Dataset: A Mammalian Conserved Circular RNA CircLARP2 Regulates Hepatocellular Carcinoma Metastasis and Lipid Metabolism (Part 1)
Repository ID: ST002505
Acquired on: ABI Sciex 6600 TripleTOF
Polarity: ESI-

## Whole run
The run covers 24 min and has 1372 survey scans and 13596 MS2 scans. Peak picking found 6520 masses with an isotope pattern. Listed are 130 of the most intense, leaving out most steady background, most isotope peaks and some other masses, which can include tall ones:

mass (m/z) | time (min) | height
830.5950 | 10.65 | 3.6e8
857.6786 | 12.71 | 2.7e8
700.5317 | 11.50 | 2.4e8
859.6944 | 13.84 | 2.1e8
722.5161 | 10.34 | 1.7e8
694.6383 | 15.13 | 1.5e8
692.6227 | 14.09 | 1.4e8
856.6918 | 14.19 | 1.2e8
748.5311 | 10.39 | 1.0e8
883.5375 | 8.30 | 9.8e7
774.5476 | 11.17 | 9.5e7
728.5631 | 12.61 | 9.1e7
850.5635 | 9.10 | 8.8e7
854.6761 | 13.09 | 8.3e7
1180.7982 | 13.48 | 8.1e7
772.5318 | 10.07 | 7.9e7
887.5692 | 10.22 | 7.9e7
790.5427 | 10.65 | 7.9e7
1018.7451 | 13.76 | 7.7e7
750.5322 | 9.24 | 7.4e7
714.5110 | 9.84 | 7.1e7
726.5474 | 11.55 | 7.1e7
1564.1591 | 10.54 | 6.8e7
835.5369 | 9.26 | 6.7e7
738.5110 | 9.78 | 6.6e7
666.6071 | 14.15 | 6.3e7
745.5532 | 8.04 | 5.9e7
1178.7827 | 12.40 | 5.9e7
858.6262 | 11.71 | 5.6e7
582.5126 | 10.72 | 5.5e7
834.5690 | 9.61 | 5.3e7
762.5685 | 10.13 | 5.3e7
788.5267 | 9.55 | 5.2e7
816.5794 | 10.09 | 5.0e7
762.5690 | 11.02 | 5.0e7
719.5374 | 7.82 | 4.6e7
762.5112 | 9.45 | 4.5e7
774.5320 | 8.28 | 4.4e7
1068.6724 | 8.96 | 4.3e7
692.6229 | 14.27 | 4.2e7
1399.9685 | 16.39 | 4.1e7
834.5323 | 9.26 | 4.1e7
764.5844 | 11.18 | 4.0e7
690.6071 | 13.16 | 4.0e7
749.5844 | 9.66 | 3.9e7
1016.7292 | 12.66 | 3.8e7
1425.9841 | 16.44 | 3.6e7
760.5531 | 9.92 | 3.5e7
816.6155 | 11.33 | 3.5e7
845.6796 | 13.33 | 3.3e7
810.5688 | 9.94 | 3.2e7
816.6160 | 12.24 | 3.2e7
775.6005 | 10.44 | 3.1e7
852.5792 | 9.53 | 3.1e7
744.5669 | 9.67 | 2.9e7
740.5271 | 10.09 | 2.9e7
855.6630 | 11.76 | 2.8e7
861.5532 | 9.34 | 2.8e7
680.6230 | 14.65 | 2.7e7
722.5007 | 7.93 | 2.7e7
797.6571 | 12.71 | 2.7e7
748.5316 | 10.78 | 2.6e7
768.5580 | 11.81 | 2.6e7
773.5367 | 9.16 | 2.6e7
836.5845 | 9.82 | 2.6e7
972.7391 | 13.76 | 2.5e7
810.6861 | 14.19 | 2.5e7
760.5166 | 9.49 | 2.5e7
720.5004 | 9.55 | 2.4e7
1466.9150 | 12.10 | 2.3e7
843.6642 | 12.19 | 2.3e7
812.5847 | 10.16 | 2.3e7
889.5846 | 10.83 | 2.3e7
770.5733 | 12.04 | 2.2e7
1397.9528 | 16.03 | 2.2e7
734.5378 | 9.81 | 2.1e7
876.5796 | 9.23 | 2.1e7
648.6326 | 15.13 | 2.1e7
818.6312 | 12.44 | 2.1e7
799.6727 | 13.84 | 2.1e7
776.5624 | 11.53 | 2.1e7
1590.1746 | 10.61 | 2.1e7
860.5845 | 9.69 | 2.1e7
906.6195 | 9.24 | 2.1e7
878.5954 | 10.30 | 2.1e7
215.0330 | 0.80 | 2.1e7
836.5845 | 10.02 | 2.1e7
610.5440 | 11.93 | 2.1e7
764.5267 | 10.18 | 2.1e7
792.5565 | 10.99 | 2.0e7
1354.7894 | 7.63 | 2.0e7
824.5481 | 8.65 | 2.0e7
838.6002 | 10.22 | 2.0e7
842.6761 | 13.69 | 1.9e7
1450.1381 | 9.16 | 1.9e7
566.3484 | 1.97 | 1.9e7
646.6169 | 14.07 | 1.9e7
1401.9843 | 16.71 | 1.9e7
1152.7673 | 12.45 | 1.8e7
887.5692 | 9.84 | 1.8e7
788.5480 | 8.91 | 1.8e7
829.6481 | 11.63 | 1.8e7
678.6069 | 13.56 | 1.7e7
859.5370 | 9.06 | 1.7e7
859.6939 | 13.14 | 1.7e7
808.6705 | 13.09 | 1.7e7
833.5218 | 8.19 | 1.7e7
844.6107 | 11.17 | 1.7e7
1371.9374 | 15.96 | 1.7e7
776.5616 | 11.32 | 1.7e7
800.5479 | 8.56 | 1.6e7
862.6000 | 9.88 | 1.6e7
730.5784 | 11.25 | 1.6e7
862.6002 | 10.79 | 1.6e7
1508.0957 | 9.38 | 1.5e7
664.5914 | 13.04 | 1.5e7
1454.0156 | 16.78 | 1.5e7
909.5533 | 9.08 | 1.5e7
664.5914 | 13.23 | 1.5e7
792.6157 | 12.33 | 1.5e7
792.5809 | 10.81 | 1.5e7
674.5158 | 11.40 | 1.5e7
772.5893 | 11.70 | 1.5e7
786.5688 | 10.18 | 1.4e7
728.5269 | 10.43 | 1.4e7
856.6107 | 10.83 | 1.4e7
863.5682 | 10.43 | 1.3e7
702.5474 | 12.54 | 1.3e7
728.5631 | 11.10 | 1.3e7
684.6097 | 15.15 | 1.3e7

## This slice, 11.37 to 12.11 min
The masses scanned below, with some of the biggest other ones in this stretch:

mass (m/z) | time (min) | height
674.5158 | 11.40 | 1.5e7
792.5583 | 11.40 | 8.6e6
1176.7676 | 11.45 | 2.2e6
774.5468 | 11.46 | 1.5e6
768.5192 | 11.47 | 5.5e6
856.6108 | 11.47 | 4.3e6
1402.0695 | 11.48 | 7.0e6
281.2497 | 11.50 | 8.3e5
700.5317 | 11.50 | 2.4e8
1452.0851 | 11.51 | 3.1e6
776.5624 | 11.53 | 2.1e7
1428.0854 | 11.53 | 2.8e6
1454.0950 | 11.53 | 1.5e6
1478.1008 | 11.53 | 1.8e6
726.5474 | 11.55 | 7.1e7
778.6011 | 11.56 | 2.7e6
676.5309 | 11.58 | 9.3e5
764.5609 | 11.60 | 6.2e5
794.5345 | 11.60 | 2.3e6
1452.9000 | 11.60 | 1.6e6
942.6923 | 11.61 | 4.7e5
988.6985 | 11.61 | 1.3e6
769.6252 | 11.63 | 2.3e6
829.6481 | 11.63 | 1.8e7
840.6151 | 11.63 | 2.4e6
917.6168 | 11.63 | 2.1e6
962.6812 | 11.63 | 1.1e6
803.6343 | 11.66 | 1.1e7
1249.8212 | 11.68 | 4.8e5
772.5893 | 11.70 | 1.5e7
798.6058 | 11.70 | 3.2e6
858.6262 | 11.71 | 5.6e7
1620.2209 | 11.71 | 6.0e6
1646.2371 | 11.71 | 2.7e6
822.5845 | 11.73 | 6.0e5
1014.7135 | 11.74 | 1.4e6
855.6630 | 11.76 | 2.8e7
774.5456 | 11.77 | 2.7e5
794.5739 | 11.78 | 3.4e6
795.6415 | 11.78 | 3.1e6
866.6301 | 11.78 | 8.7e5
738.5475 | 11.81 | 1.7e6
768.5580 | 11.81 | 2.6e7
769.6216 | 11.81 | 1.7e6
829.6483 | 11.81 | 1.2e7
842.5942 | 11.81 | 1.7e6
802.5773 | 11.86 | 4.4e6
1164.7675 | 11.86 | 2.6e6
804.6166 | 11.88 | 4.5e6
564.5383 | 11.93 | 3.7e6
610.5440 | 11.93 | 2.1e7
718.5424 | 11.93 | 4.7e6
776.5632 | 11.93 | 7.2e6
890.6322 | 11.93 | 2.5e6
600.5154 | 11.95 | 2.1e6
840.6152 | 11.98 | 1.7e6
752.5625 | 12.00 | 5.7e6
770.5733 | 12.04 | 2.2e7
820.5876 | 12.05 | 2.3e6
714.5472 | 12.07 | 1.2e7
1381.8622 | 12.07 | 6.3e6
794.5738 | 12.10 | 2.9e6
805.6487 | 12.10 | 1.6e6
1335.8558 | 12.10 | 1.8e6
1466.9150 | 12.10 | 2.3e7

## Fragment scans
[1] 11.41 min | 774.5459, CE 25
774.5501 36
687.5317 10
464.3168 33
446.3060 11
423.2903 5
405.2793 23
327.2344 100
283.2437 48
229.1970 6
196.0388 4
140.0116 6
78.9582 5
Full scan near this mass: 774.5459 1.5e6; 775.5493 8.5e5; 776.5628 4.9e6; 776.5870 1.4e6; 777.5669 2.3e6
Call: A weak lead: PE O-40:7, C45H78NO7P, [M-H]-. (p = 0.56).
Peak formulas, by exact mass:
140.0116 = C2H7NO4P-
196.0388 = C5H11NO5P-
229.1970 = C17H25-
283.2437 = C21H31-
327.2344 = C22H31O2-
405.2793 = C21H42O5P-
423.2903 = C21H44O6P-
446.3060 = C23H45NO5P-
464.3168 = C23H47NO6P-
774.5501 = precursor

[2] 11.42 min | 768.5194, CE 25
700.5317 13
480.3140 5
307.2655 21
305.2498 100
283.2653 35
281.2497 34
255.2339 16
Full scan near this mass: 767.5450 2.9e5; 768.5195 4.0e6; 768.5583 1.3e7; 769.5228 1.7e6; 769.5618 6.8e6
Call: Likely the lipid PE O-34:2 (C39H76NO7P, [M-H+HCOONa]-). Another ion of the same compound would help confirm this. (p = 0.88) The spectrum may be mixed.
Peak formulas, by exact mass:
255.2339 = C16H31O2-
281.2497 = C18H33O2-
283.2653 = C18H35O2-
305.2498 = C20H33O2-
307.2655 = C20H35O2-
700.5317 = C39H75NO7P-

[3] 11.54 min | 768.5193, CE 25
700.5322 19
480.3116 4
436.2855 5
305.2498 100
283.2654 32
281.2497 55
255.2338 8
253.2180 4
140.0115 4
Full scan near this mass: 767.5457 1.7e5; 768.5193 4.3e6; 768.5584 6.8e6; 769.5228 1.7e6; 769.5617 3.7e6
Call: Likely the lipid PE O-34:2 (C39H76NO7P, [M-H+HCOONa]-). Another ion of the same compound would help confirm this. (p = 0.89) The spectrum may be mixed.
Peak formulas, by exact mass:
253.2180 = C16H29O2-
255.2338 = C16H31O2-
281.2497 = C18H33O2-
283.2654 = C18H35O2-
305.2498 = C20H33O2-
436.2855 = C21H43NO6P-
480.3116 = C23H47NO7P-
700.5322 = C39H75NO7P-

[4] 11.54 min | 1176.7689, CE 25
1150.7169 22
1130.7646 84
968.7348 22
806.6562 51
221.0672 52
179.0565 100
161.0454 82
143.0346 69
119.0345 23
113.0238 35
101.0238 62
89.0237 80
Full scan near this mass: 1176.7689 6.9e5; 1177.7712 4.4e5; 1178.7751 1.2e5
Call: Ion formula probably C61H110NO20-. (p = 0.75).
Peak formulas, by exact mass:
113.0238 = C5H5O3-
119.0345 = C4H7O4-
143.0346 = C6H7O4-
161.0454 = C6H9O5-
179.0565 = C6H11O6-
221.0672 = C8H13O7-
806.6562 = C48H88NO8-
968.7348 = C59H100O10-•

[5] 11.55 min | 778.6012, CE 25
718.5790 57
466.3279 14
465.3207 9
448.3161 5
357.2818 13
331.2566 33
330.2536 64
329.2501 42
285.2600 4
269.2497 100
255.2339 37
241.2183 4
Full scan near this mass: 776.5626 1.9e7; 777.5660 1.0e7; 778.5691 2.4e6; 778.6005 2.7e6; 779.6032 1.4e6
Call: A weak lead: PC O-33:0, C41H84NO7P, [M+HCOO]-. (p = 0.63).
Peak formulas, by exact mass:
241.2183 = C15H29O2-
255.2339 = C16H31O2-
269.2497 = C17H33O2-
285.2600 = C21H33-
329.2501 = C22H33O2-
357.2818 = C24H37O2-
718.5790 = C40H81NO7P-

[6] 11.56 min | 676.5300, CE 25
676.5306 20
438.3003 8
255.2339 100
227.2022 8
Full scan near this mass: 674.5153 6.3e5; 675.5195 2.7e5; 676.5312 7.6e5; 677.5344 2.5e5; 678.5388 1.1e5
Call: Likely formula C37H76NO7P ([M-H]-, ion C37H75NO7P-). (p = 0.99). Class: Glycerophospholipids.
Peak formulas, by exact mass:
227.2022 = C14H27O2-
255.2339 = C16H31O2-
438.3003 = C21H45NO6P-
676.5306 = precursor

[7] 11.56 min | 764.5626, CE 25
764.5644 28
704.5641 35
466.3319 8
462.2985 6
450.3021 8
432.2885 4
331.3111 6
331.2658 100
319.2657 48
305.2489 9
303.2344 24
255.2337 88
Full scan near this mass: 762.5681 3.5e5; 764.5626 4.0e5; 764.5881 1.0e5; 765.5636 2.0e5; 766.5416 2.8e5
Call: Likely the lipid PC O-36:5 (C44H80NO7P, [M-H]-). (p = 0.80).
Peak formulas, by exact mass:
255.2337 = C16H31O2-
303.2344 = C20H31O2-
305.2489 = C20H33O2-
319.2657 = C21H35O2-
331.2658 = C22H35O2-
466.3319 = C23H49NO6P-
764.5644 = precursor

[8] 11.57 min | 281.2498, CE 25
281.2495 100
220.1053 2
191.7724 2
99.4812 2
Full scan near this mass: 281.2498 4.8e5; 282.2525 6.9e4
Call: Ion formula probably C18H33O2-. A better scan would help confirm this.

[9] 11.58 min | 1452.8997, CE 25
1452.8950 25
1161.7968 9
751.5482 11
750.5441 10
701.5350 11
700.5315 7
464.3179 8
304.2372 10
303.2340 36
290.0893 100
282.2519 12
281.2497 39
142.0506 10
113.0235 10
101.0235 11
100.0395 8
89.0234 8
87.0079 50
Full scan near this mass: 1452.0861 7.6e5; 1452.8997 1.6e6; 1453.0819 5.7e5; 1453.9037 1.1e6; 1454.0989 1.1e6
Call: Likely formula C72H131N3O26 ([M-H]-, ion C72H130N3O26-). (p = 0.86).
Ranked candidates for C72H131N3O26 [M-H]-:
0.23 GM2 d18:1/23:0, CCCCCCCCCCCCCC=CC(O)C(COC1OC(CO)C(OC2OC(CO)C(OC3OC(CO)C(O)C(O)C3NC(C)=O)C(OC3(C(=O)O)CC(O)C(NC(C)=O)C(C(O)C(O)CO)O3)C2O)C(O)C1O)NC(=O)CCCCCCCCCCCCCCCCCCCCCC
0.04 GM2 d20:1/21:0, CCCCCCCCCCCCCCCC=CC(O)C(COC1OC(CO)C(OC2OC(CO)C(OC3OC(CO)C(O)C(O)C3NC(C)=O)C(OC3(C(=O)O)CC(O)C(NC(C)=O)C(C(O)C(O)CO)O3)C2O)C(O)C1O)NC(=O)CCCCCCCCCCCCCCCCCCCC
0.73 something else
Peak formulas, by exact mass:
113.0235 = C3H3N3O2-•
142.0506 = C6H8NO3-
281.2497 = C18H33O2-
290.0893 = C11H16NO8-
303.2340 = C20H31O2-
464.3179 = C30H42NO3-
1452.8950 = precursor

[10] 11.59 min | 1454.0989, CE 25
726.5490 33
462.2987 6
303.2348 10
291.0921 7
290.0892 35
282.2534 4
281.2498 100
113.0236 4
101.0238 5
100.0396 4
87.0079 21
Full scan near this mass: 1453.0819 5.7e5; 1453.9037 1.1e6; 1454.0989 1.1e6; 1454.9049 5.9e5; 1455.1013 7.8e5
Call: Likely the lipid PE O-36:3 (C41H78NO7P, [2M-H]-). Another ion of the same compound would help confirm this. (p = 0.79) The spectrum may be mixed.
Peak formulas, by exact mass:
101.0238 = C4H5O3-
281.2498 = C18H33O2-
290.0892 = C11H16NO8-
303.2348 = C20H31O2-

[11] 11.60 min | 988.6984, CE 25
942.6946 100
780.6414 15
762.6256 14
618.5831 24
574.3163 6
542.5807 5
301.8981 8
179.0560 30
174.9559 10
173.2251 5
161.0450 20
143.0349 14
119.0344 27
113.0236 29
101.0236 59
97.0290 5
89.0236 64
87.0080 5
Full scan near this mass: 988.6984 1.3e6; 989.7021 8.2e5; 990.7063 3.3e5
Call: Composition C53H98NO15-; not identified further.

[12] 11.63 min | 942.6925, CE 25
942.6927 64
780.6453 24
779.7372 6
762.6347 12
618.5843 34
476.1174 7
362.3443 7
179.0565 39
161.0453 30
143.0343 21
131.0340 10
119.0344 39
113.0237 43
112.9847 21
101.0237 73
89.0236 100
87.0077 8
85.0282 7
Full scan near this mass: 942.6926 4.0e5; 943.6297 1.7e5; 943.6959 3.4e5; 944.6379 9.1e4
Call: Comes out with scan 11, which has this ion among its fragments, so it may be a piece broken off in the ion source. From this scan alone: Composition C52H96NO13-; not identified further.

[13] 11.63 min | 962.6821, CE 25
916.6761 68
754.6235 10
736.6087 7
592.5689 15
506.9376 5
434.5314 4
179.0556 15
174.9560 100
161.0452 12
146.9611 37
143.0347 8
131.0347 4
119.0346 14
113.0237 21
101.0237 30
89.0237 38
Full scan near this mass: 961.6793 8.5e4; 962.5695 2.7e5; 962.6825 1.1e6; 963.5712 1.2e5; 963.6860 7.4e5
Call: Composition C51H96NO15-; not identified further.

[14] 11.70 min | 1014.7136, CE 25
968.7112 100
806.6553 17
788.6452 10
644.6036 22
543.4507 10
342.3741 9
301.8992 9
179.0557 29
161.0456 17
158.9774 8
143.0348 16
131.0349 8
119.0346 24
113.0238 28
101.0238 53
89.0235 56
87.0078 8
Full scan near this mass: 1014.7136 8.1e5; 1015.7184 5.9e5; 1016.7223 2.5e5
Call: Ion formula probably C55H100NO15-.

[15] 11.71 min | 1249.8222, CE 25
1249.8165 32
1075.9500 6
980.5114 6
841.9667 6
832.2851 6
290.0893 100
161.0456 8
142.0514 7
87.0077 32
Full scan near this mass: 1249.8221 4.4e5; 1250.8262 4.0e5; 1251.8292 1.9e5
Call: Likely formula C64H118N2O21 ([M-H]-, ion C64H117N2O21-). (p = 0.70).
Ranked candidates for C64H118N2O21 [M-H]-:
0.39 GM3 d18:1/23:0, CCCCCCCCCCCCCC=CC(O)C(COC1OC(CO)C(OC2OC(CO)C(O)C(OC3(C(=O)O)CC(O)C(NC(C)=O)C(C(O)C(O)CO)O3)C2O)C(O)C1O)NC(=O)CCCCCCCCCCCCCCCCCCCCCC
0.19 GM3 d20:1/21:0, CCCCCCCCCCCCCCCC=CC(O)C(COC1OC(CO)C(OC2OC(CO)C(O)C(OC3(C(=O)O)CC(O)C(NC(C)=O)C(C(O)C(O)CO)O3)C2O)C(O)C1O)NC(=O)CCCCCCCCCCCCCCCCCCCC
0.42 something else
Peak formulas, by exact mass:
142.0514 = C6H8NO3-
161.0456 = C6H9O5-
290.0893 = C11H16NO8-
980.5114 = C46H78NO21-
1249.8165 = precursor

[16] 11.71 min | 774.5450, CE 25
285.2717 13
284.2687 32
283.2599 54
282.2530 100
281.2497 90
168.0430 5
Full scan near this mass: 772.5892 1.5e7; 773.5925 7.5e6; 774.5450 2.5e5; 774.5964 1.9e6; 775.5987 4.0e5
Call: Ion formula probably C45H77NO7P-. Some main peaks are unassigned, so the spectrum may be mixed. The spectrum may be mixed.

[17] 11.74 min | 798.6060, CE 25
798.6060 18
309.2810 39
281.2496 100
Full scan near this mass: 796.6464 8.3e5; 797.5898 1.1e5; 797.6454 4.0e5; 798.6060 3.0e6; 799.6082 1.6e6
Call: Likely formula C45H86NO8P ([M-H]-, ion C45H85NO8P-). (p = 0.99). Class: Glycerophospholipids.
Ranked candidates for C45H86NO8P [M-H]-:
0.07 CCCCCCC=CCCCCCCCCCCCC(=O)OC(COC(=O)CCCCCCCCCC=CCCCCCC)COP(=O)(O)OCCN(C)C
0.05 Pe-nme2(20:1(11Z)/18:1(11Z)), CCCCCCC=CCCCCCCCCCC(=O)OC(COC(=O)CCCCCCCCCC=CCCCCCCCC)COP(=O)(O)OCCN(C)C
0.88 something else
Peak formulas, by exact mass:
281.2496 = C18H33O2-
309.2810 = C20H37O2-
798.6060 = precursor

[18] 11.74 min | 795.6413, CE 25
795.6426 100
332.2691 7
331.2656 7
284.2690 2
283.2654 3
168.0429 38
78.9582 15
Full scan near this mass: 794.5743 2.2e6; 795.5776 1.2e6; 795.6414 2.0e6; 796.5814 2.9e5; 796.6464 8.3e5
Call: Likely the lipid SM 41:3;O2 (C46H89N2O6P, [M-H]-). (p = 0.87).
Peak formulas, by exact mass:
168.0429 = C4H11NO4P-
283.2654 = C18H35O2-
331.2656 = C22H35O2-
795.6426 = precursor

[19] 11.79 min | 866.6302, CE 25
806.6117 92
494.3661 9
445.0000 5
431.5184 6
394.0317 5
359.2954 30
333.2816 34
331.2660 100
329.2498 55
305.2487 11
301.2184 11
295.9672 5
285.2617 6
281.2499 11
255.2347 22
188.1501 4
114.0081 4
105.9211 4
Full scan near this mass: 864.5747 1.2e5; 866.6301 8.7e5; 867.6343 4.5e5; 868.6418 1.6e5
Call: A weak lead: PC O-40:5, C48H88NO7P, [M+HCOO]-. A better scan would help confirm this. (p = 0.50).
Peak formulas, by exact mass:
255.2347 = C16H31O2-
281.2499 = C18H33O2-
301.2184 = C20H29O2-
305.2487 = C20H33O2-
329.2498 = C22H33O2-
331.2660 = C22H35O2-
333.2816 = C22H37O2-
806.6117 = C47H85NO7P-

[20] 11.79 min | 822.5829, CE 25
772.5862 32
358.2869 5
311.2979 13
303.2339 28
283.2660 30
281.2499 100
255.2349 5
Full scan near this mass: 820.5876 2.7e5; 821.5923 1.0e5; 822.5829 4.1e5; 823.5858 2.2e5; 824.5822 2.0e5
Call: A weak lead: PC 36:1, C44H86NO8P, [M+Cl]-. Another ion of the same compound would help confirm this. (p = 0.52).
Peak formulas, by exact mass:
281.2499 = C18H33O2-
283.2660 = C18H35O2-
303.2339 = C20H31O2-

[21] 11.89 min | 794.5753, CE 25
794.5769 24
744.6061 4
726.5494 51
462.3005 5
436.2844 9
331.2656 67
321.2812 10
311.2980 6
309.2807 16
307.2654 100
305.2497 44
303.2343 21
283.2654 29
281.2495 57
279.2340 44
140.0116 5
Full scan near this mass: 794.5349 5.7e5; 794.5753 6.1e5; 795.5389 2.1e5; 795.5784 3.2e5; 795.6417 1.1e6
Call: phosphatidylethanolamine; PE 20:2_20:2; C45H82NO8P; [M-H]-. Double-bond positions are not determined.
Peak formulas, by exact mass:
140.0116 = C2H7NO4P-
279.2340 = C18H31O2-
281.2495 = C18H33O2-
283.2654 = C18H35O2-
303.2343 = C20H31O2-
305.2497 = C20H33O2-
307.2654 = C20H35O2-
309.2807 = C20H37O2-
321.2812 = C21H37O2-
331.2656 = C22H35O2-
436.2844 = C21H43NO6P-
462.3005 = C23H45NO6P-
794.5769 = precursor

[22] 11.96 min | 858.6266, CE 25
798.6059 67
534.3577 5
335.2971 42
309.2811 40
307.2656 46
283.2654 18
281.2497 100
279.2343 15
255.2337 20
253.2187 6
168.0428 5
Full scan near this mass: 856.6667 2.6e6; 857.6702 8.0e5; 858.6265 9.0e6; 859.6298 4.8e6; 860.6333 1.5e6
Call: Lipid: PC 38:2 (C46H88NO8P, [M+HCOO]-).
Peak formulas, by exact mass:
168.0428 = C4H11NO4P-
253.2187 = C16H29O2-
255.2337 = C16H31O2-
279.2343 = C18H31O2-
281.2497 = C18H33O2-
283.2654 = C18H35O2-
307.2656 = C20H35O2-
309.2811 = C20H37O2-
335.2971 = C22H39O2-
534.3577 = C27H53NO7P-
798.6059 = C45H85NO8P-

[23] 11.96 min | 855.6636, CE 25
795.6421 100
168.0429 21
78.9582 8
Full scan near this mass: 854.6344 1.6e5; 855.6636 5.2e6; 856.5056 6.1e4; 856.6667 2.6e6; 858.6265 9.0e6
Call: Likely formula C47H91N2O6P ([M+HCOO]-, ion C48H92N2O8P-). (p = 0.99). Class: Sphingolipids.
Peak formulas, by exact mass:
168.0429 = C4H11NO4P-
795.6421 = C46H88N2O6P-

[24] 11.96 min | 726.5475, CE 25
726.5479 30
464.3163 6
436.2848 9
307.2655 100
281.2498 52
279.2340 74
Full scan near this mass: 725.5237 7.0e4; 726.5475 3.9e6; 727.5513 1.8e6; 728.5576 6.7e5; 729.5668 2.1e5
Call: Composition C41H77NO7P-; not identified further. (p = 0.99). Class: Glycerophospholipids.
Peak formulas, by exact mass:
279.2340 = C18H31O2-
281.2498 = C18H33O2-
307.2655 = C20H35O2-
436.2848 = C21H43NO6P-
464.3163 = C23H47NO6P-
726.5479 = precursor

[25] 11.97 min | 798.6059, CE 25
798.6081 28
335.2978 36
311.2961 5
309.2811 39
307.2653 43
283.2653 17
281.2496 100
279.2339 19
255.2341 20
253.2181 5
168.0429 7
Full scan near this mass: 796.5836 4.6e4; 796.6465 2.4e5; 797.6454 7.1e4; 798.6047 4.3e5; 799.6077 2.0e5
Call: Elutes with scan 22, whose fragments include this mass, so it may be a piece formed before the scan. From this scan alone: Likely formula C45H86NO8P ([M-H]-, ion C45H85NO8P-). (p = 0.96). Class: Glycerophospholipids.
Peak formulas, by exact mass:
168.0429 = C4H11NO4P-
253.2181 = C16H29O2-
255.2341 = C16H31O2-
279.2339 = C18H31O2-
281.2496 = C18H33O2-
283.2653 = C18H35O2-
307.2653 = C20H35O2-
309.2811 = C20H37O2-
311.2961 = C20H39O2-
798.6081 = precursor

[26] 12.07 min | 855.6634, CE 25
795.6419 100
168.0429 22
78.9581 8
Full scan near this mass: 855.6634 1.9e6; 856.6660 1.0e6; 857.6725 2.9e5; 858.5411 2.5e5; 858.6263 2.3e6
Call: Likely formula C47H91N2O6P ([M+HCOO]-, ion C48H92N2O8P-). (p = 0.99). Class: Sphingolipids.
Peak formulas, by exact mass:
168.0429 = C4H11NO4P-
795.6419 = C46H88N2O6P-

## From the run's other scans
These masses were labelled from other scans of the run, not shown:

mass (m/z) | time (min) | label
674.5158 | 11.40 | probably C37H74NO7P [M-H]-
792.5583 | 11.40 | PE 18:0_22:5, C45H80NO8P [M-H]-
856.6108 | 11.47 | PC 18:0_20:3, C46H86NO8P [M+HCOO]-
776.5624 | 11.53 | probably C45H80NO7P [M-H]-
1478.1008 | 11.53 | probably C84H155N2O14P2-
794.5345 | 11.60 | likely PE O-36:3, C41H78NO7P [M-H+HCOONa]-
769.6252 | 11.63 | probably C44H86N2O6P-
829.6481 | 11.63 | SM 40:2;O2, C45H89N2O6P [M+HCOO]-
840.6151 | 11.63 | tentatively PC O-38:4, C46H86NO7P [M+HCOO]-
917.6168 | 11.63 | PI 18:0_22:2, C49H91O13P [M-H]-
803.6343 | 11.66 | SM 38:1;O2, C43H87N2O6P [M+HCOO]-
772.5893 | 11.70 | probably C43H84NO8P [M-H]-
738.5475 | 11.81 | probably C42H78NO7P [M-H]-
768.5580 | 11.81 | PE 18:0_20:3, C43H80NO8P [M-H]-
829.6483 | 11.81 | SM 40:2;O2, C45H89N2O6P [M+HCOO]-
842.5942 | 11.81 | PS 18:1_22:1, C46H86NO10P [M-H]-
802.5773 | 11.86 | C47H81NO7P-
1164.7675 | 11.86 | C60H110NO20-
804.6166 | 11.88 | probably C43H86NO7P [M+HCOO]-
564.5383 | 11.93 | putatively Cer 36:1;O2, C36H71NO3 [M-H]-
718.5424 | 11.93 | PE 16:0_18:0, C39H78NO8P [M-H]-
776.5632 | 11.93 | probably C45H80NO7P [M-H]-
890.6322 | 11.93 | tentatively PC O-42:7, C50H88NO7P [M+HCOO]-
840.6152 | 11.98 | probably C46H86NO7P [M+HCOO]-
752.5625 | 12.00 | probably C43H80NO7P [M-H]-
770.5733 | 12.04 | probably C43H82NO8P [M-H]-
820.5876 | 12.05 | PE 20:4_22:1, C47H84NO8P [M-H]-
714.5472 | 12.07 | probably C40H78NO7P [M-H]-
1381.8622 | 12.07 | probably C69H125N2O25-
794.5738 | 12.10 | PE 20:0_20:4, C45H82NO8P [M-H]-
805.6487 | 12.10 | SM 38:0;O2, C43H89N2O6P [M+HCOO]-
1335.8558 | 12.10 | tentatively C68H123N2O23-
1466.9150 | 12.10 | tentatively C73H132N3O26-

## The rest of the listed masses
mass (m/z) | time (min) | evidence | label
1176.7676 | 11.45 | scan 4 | tentatively C61H110NO20-
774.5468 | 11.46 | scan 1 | tentatively PE O-40:7, C45H78NO7P [M-H]-
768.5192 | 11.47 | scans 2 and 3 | likely PE O-34:2, C39H76NO7P [M-H+HCOONa]- (the spectrum may be mixed)
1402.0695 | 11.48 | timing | probably [2M-H]- of the molecule that gives 768.5192 (likely PE O-34:2)
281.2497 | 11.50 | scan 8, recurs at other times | tentatively C18H33O2- (perhaps background, or a peak's tail)
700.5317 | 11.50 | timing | probably [M-H]- of the molecule that gives 768.5192 (likely PE O-34:2)
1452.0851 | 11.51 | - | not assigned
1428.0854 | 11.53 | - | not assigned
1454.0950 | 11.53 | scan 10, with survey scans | probably an isotope peak of 1452.0851, and not the ion that its scan alone suggests
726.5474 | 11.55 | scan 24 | C41H77NO7P-
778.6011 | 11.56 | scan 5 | tentatively PC O-33:0, C41H84NO7P [M+HCOO]-
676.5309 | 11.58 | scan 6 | probably C37H76NO7P [M-H]-
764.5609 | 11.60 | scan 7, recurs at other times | likely PC O-36:5, C44H80NO7P [M-H]- (perhaps background, or a peak's tail)
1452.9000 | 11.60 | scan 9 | probably C72H131N3O26 [M-H]-
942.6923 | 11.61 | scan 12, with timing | C52H96NO13-, probably an in-source fragment of the molecule that gives 988.6985 (C53H98NO15-)
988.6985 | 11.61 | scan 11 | probably C53H98NO15-
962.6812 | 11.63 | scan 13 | probably C51H96NO15-
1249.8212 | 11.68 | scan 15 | probably C64H118N2O21 [M-H]-
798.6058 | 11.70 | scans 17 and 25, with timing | C45H85NO8P-, probably an in-source fragment of the molecule that gives 858.6262 (PC 38:2)
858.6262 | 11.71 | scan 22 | PC 38:2, C46H88NO8P [M+HCOO]-
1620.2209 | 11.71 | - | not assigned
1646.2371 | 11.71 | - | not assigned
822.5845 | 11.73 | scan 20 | tentatively PC 36:1, C44H86NO8P [M+Cl]-
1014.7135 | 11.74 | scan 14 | tentatively C55H100NO15-
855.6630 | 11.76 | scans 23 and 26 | probably C47H91N2O6P [M+HCOO]-
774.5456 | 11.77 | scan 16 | tentatively C45H77NO7P- (the spectrum may be mixed)
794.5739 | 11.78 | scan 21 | PE 20:2_20:2, C45H82NO8P [M-H]-
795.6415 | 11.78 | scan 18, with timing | likely SM 41:3;O2, C46H89N2O6P [M-H]-, though it may just be an in-source fragment of the molecule that gives 855.6630 (C47H91N2O6P)
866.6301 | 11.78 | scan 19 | tentatively PC O-40:5, C48H88NO7P [M+HCOO]-
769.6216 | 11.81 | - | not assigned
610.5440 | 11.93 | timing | probably [M+HCOO]- of the molecule that gives 564.5383 (putatively Cer 36:1;O2)
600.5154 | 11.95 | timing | probably [M+Cl]- of the molecule that gives 564.5383 (putatively Cer 36:1;O2)

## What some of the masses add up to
- At 11.47 min, 3 masses probably come from one molecule, likely PE O-34:2 (C39H76NO7P): 768.5192 [M-H+HCOONa]-, 700.5317 [M-H]- and 1402.0695 [2M-H]-.
- At 11.71 min, 2 masses probably come from one molecule, PC 38:2 (C46H88NO8P): 858.6262 [M+HCOO]- and 798.6058 fragment.
- At 11.93 min, 3 masses probably come from one molecule, putatively Cer 36:1;O2 (C36H71NO3): 564.5383 [M-H]-, 610.5440 [M+HCOO]- and 600.5154 [M+Cl]-.